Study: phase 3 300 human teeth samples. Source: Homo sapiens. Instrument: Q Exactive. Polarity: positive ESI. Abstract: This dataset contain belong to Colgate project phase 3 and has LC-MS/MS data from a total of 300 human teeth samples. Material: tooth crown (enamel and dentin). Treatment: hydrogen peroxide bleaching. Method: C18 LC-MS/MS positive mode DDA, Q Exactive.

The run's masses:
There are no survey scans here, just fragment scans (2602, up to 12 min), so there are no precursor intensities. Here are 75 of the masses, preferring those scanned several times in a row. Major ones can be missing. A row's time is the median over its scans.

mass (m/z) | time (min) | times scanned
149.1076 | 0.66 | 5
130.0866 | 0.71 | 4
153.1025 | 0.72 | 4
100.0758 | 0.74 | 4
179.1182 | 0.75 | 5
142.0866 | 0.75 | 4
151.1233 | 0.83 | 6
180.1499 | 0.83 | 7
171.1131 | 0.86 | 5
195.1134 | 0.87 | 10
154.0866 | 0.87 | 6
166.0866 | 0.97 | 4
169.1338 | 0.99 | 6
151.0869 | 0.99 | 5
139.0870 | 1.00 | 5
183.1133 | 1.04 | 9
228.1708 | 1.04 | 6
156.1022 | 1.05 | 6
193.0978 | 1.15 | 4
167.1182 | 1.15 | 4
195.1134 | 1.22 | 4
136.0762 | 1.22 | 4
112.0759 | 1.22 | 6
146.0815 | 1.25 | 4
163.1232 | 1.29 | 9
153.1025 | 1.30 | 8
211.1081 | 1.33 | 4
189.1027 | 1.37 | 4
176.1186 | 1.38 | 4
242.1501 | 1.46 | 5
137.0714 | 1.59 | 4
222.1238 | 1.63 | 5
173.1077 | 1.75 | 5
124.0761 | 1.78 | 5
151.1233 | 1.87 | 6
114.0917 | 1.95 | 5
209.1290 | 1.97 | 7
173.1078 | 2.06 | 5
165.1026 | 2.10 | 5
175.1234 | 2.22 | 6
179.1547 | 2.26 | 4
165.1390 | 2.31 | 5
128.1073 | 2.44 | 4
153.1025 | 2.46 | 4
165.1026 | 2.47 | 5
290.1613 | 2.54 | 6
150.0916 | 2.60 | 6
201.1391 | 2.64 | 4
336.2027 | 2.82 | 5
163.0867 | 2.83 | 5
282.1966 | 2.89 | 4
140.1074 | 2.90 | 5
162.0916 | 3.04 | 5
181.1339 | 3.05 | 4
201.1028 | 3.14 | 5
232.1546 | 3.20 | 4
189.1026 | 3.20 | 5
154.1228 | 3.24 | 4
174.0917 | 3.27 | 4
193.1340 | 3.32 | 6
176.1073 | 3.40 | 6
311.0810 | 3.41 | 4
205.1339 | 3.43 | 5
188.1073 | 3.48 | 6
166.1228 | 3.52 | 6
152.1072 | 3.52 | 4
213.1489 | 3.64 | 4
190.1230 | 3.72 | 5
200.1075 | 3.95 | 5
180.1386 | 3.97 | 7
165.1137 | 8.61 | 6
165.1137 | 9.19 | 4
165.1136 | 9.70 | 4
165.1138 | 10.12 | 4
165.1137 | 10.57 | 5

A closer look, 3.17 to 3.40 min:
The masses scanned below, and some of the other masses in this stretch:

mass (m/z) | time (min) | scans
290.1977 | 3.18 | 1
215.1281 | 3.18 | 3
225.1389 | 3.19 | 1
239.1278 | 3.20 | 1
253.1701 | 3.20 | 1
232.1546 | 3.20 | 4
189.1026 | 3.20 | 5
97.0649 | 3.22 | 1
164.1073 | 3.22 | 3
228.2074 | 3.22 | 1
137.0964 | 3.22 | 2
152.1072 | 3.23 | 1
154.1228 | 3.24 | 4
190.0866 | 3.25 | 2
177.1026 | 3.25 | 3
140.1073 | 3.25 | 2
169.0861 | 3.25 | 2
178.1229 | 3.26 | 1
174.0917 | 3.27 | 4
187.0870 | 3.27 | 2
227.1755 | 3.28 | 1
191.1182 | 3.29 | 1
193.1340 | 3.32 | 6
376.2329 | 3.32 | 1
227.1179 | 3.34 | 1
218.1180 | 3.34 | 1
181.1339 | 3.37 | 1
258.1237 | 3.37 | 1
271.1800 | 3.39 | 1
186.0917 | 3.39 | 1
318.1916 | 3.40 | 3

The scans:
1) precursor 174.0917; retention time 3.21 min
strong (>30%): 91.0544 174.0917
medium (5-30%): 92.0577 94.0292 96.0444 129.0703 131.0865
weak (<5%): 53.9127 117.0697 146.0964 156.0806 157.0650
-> Ion formula C11H12NO+; adduct and structure open.
Assigned peaks: 174.0917 precursor | 157.0650 C11H9O+ loss of NH3 | 156.0806 C11H10N+ loss of H2O | 146.0964 C10H12N+ loss of CO | 131.0865 C10H11+ loss of HNCO | 129.0703 C10H9+ loss of CH3NO | 117.0697 C9H9+ loss of C2H3NO | 96.0444 C5H6NO+ loss of C6H6 | 94.0292 C5H4NO+ loss of C6H8 | 91.0544 C7H7+ loss of C4H5NO

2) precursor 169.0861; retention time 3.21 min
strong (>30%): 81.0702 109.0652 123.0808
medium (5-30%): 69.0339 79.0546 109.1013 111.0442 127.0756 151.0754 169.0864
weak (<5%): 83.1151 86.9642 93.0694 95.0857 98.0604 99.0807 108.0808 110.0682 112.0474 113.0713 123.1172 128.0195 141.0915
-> Ion formula C9H13O3+; adduct and structure open.
Assigned peaks: 169.0864 precursor | 151.0754 C9H11O2+ loss of H2O | 127.0756 C7H11O2+ loss of C2H2O | 123.0808 C8H11O+ loss of CH2O2 | 111.0442 C6H7O2+ loss of C3H6O | 109.0652 C7H9O+ loss of C2H4O2 | 99.0807 C6H11O+ loss of C3H2O2 | 95.0857 C7H11+ loss of C2H2O3 | 81.0702 C6H9+ loss of C3H4O3 | 79.0546 C6H7+ loss of C3H6O3 | 69.0339 C4H5O+

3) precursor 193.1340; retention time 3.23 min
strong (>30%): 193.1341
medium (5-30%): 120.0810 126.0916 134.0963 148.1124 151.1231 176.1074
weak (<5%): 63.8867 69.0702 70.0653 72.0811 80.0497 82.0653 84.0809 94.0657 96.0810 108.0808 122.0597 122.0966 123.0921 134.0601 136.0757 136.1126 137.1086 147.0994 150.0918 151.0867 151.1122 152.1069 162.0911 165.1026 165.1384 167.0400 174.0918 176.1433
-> Ion formula probably C11H17N2O+.
Assigned peaks: 193.1341 precursor | 176.1074 C11H14NO+ loss of NH3 | 165.1384 C10H17N2+ loss of CO | 165.1026 C9H13N2O+ loss of C2H4 | 162.0911 C10H12NO+ loss of CH5N | 152.1069 C9H14NO+ loss of C2H3N | 151.1231 C9H15N2+ loss of C2H2O | 151.1122 C10H15O+ loss of CH2N2 | 151.0867 C8H11N2O+ loss of C3H6 | 150.0918 C9H12NO+ loss of C2H5N | 148.1124 C10H14N+ loss of CH3NO | 137.1086 C8H13N2+ loss of C3H4O | 136.1126 C9H14N+ loss of C2H3NO | 136.0757 C8H10NO+ loss of C3H7N | 134.0963 C9H12N+ loss of C2H5NO | 134.0601 C8H8NO+ loss of C3H9N | 126.0916 C7H12NO+ loss of C4H5N | 123.0921 C7H11N2+ loss of C4H6O | 122.0966 C8H12N+ loss of C3H5NO | 122.0597 C7H8NO+ loss of C4H9N | 120.0810 C8H10N+ loss of C3H7NO | 108.0808 C7H10N+ loss of C4H7NO | 96.0810 C6H10N+ loss of C5H7NO | 94.0657 C6H8N+ loss of C5H9NO | 84.0809 C5H10N+ | 82.0653 C5H8N+ | 80.0497 C5H6N+ | 72.0811 C4H10N+ | 70.0653 C4H8N+ | 69.0702 C5H9+

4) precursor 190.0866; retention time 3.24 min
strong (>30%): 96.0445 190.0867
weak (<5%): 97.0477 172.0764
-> Ion formula C11H12NO2+; adduct and structure open.
Assigned peaks: 190.0867 precursor | 96.0445 C5H6NO+ loss of C6H6O

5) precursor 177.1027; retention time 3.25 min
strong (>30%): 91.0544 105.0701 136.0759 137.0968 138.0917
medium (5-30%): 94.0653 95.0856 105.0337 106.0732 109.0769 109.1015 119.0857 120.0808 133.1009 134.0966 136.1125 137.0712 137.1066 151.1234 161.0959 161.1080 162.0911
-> Ion formula C10H13N2O+; adduct and structure open.
Assigned peaks: 138.0917 C8H12NO+ loss of C2HN | 137.0968 C9H13O+ loss of CN2 | 137.0712 C7H9N2O+ loss of C3H4 | 136.0759 C8H10NO+ loss of C2H3N | 134.0966 C9H12N+ loss of HNCO | 120.0808 C8H10N+ loss of C2H3NO | 119.0857 C9H11+ loss of CH2N2O | 109.1015 C8H13+ loss of C2N2O | 109.0769 C6H9N2+ loss of C4H4O | 105.0701 C8H9+ loss of C2H4N2O | 105.0337 C7H5O+ loss of C3H8N2 | 95.0856 C7H11+ loss of C3H2N2O | 94.0653 C6H8N+ loss of C4H5NO | 91.0544 C7H7+ loss of C3H6N2O

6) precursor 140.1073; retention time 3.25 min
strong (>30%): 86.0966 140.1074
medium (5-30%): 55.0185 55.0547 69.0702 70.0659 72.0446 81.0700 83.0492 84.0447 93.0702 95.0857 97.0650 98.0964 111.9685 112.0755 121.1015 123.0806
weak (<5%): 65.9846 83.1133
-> Ion formula C8H14NO+; adduct and structure open.
Assigned peaks: 140.1074 precursor | 123.0806 C8H11O+ loss of NH3 | 112.0755 C6H10NO+ loss of C2H4 | 98.0964 C6H12N+ loss of C2H2O | 97.0650 C6H9O+ loss of C2H5N | 95.0857 C7H11+ loss of CH3NO | 93.0702 C7H9+ loss of CH5NO | 86.0966 C5H12N+ loss of C3H2O | 84.0447 C4H6NO+ loss of C4H8 | 83.0492 C5H7O+ loss of C3H7N | 81.0700 C6H9+ loss of C2H5NO | 72.0446 C3H6NO+ loss of C5H8 | 70.0659 C4H8N+ loss of C4H6O | 69.0702 C5H9+ loss of C3H5NO | 55.0547 C4H7+ loss of C4H7NO | 55.0185 C3H3O+ loss of C5H11N

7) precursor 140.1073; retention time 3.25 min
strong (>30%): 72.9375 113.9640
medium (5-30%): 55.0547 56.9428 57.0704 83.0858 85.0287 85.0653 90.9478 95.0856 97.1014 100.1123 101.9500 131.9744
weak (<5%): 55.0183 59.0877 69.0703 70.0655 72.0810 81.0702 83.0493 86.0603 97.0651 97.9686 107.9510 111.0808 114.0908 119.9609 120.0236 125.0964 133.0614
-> Ion formula probably C8H14NO+. Some main peaks are unassigned, so the spectrum may be mixed.

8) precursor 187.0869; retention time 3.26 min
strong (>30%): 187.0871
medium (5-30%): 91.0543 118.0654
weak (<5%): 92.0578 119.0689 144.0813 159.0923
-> Ion formula C11H11N2O+; adduct and structure open.
Assigned peaks: 187.0871 precursor | 159.0923 C10H11N2+ loss of CO | 144.0813 C10H10N+ loss of HNCO | 118.0654 C8H8N+ loss of C3H3NO | 91.0543 C7H7+ loss of C4H4N2O

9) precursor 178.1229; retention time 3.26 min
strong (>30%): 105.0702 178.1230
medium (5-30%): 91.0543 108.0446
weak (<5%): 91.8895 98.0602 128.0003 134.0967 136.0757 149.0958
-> Ion formula C11H16NO+; adduct and structure open.
Assigned peaks: 178.1230 precursor | 149.0958 C10H13O+ loss of CH3N | 136.0757 C8H10NO+ loss of C3H6 | 134.0967 C9H12N+ loss of C2H4O | 108.0446 C6H6NO+ loss of C5H10 | 105.0702 C8H9+ loss of C3H7NO | 98.0602 C5H8NO+ loss of C6H8 | 91.0543 C7H7+ loss of C4H9NO

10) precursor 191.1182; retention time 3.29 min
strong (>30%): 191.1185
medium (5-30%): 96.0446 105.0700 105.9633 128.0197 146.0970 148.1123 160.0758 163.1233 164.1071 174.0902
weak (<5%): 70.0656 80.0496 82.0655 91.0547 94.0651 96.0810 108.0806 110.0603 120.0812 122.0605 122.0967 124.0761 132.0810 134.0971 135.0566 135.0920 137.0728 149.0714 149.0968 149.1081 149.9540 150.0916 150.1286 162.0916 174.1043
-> Ion formula C11H15N2O+; adduct and structure open.
Assigned peaks: 191.1185 precursor | 164.1071 C10H14NO+ loss of HCN | 163.1233 C10H15N2+ loss of CO | 162.0916 C10H12NO+ loss of CH3N | 160.0758 C10H10NO+ loss of CH5N | 150.0916 C9H12NO+ loss of C2H3N | 149.1081 C9H13N2+ loss of C2H2O | 149.0968 C10H13O+ loss of CH2N2 | 149.0714 C8H9N2O+ loss of C3H6 | 148.1123 C10H14N+ loss of HNCO | 146.0970 C10H12N+ loss of CH3NO | 135.0920 C8H11N2+ loss of C3H4O | 135.0566 C7H7N2O+ loss of C4H8 | 134.0971 C9H12N+ loss of C2H3NO | 132.0810 C9H10N+ loss of C2H5NO | 124.0761 C7H10NO+ loss of C4H5N | 122.0967 C8H12N+ loss of C3H3NO | 122.0605 C7H8NO+ loss of C4H7N | 120.0812 C8H10N+ loss of C3H5NO | 110.0603 C6H8NO+ loss of C5H7N | 108.0806 C7H10N+ loss of C4H5NO | 105.0700 C8H9+ loss of C3H6N2O | 96.0810 C6H10N+ loss of C5H5NO | 96.0446 C5H6NO+ loss of C6H9N | 94.0651 C6H8N+ loss of C5H7NO | 91.0547 C7H7+ | 82.0655 C5H8N+ | 80.0496 C5H6N+ | 70.0656 C4H8N+

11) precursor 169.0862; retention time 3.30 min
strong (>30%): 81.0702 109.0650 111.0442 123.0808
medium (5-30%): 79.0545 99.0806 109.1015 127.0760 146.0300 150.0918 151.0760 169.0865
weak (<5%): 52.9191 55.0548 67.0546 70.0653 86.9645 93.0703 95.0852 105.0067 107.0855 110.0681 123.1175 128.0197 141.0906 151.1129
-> Ion formula C9H13O3+; adduct and structure open.
Assigned peaks: 169.0865 precursor | 151.0760 C9H11O2+ loss of H2O | 141.0906 C8H13O2+ loss of CO | 127.0760 C7H11O2+ loss of C2H2O | 123.0808 C8H11O+ loss of CH2O2 | 111.0442 C6H7O2+ loss of C3H6O | 109.0650 C7H9O+ loss of C2H4O2 | 99.0806 C6H11O+ loss of C3H2O2 | 81.0702 C6H9+ loss of C3H4O3 | 79.0545 C6H7+ loss of C3H6O3

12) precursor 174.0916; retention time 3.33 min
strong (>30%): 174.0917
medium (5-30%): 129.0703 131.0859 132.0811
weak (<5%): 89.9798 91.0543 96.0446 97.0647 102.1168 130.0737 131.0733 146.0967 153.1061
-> Ion formula C11H12NO+; adduct and structure open.
Assigned peaks: 174.0917 precursor | 146.0967 C10H12N+ loss of CO | 132.0811 C9H10N+ loss of C2H2O | 131.0859 C10H11+ loss of HNCO | 129.0703 C10H9+ loss of CH3NO | 97.0647 C6H9O+ loss of C5H3N | 96.0446 C5H6NO+ loss of C6H6 | 91.0543 C7H7+ loss of C4H5NO

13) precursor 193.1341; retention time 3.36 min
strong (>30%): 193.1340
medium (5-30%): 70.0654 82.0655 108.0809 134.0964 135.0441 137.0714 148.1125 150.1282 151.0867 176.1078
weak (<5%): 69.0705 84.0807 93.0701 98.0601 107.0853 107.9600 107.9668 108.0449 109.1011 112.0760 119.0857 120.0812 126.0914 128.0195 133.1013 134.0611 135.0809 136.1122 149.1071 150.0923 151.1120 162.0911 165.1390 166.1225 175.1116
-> Ion formula probably C11H17N2O+.
Assigned peaks: 193.1340 precursor | 176.1078 C11H14NO+ loss of NH3 | 166.1225 C10H16NO+ loss of HCN | 165.1390 C10H17N2+ loss of CO | 162.0911 C10H12NO+ loss of CH5N | 151.1120 C10H15O+ loss of CH2N2 | 151.0867 C8H11N2O+ loss of C3H6 | 150.1282 C10H16N+ loss of HNCO | 150.0923 C9H12NO+ loss of C2H5N | 149.1071 C9H13N2+ loss of C2H4O | 148.1125 C10H14N+ loss of CH3NO | 137.0714 C7H9N2O+ loss of C4H8 | 136.1122 C9H14N+ loss of C2H3NO | 135.0809 C9H11O+ loss of C2H6N2 | 134.0964 C9H12N+ loss of C2H5NO | 134.0611 C8H8NO+ loss of C3H9N | 133.1013 C10H13+ loss of CH4N2O | 126.0914 C7H12NO+ loss of C4H5N | 120.0812 C8H10N+ loss of C3H7NO | 119.0857 C9H11+ loss of C2H6N2O | 112.0760 C6H10NO+ loss of C5H7N | 109.1011 C8H13+ loss of C3H4N2O | 108.0809 C7H10N+ loss of C4H7NO | 108.0449 C6H6NO+ loss of C5H11N | 107.0853 C8H11+ loss of C3H6N2O | 98.0601 C5H8NO+ loss of C6H9N | 93.0701 C7H9+ | 84.0807 C5H10N+ | 82.0655 C5H8N+ | 70.0654 C4H8N+ | 69.0705 C5H9+

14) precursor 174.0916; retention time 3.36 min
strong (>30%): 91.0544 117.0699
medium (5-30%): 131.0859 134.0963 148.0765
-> Ion formula C11H12NO+; adduct and structure open.
Assigned peaks: 148.0765 C9H10NO+ loss of C2H2 | 131.0859 C10H11+ loss of HNCO | 117.0699 C9H9+ loss of C2H3NO | 91.0544 C7H7+ loss of C4H5NO

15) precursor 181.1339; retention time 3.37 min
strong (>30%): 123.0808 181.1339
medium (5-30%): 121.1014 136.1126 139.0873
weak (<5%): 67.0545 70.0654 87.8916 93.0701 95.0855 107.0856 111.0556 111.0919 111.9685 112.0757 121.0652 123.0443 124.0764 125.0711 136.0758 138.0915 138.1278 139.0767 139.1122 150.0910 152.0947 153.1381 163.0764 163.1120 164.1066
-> Ion formula C10H17N2O+; adduct and structure open.
Assigned peaks: 181.1339 precursor | 164.1066 C10H14NO+ loss of NH3 | 153.1381 C9H17N2+ loss of CO | 150.0910 C9H12NO+ loss of CH5N | 139.1122 C9H15O+ loss of CH2N2 | 139.0873 C7H11N2O+ loss of C3H6 | 138.1278 C9H16N+ loss of HNCO | 138.0915 C8H12NO+ loss of C2H5N | 136.1126 C9H14N+ loss of CH3NO | 125.0711 C6H9N2O+ loss of C4H8 | 124.0764 C7H10NO+ loss of C3H7N | 123.0808 C8H11O+ loss of C2H6N2 | 121.1014 C9H13+ loss of CH4N2O | 111.0919 C6H11N2+ loss of C4H6O | 111.0556 C5H7N2O+ loss of C5H10 | 107.0856 C8H11+ loss of C2H6N2O | 95.0855 C7H11+ loss of C3H6N2O | 70.0654 C4H8N+

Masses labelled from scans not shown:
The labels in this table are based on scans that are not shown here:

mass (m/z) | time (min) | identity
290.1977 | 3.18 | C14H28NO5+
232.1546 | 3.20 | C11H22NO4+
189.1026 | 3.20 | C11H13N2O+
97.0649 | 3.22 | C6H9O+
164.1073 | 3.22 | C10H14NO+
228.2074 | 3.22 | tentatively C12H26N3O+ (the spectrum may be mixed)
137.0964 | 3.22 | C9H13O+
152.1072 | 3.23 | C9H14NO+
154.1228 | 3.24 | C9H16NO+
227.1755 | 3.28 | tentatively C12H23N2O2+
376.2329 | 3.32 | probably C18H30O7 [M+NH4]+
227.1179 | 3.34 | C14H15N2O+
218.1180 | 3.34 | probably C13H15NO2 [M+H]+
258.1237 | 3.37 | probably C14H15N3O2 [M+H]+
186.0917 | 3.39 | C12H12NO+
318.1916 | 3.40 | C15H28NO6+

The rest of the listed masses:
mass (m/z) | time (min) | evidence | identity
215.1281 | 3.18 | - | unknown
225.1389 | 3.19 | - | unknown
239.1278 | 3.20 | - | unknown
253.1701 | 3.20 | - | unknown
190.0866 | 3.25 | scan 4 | C11H12NO2+
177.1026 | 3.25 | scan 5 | C10H13N2O+
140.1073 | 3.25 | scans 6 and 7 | C8H14NO+
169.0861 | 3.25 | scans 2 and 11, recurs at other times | C9H13O3+ (perhaps background, or a peak's tail)
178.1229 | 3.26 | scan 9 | C11H16NO+
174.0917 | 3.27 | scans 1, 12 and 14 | C11H12NO+
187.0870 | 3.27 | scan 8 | C11H11N2O+
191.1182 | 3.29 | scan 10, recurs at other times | C11H15N2O+ (perhaps background, or a peak's tail)
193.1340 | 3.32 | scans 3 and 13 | tentatively C11H17N2O+
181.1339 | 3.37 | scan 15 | C10H17N2O+
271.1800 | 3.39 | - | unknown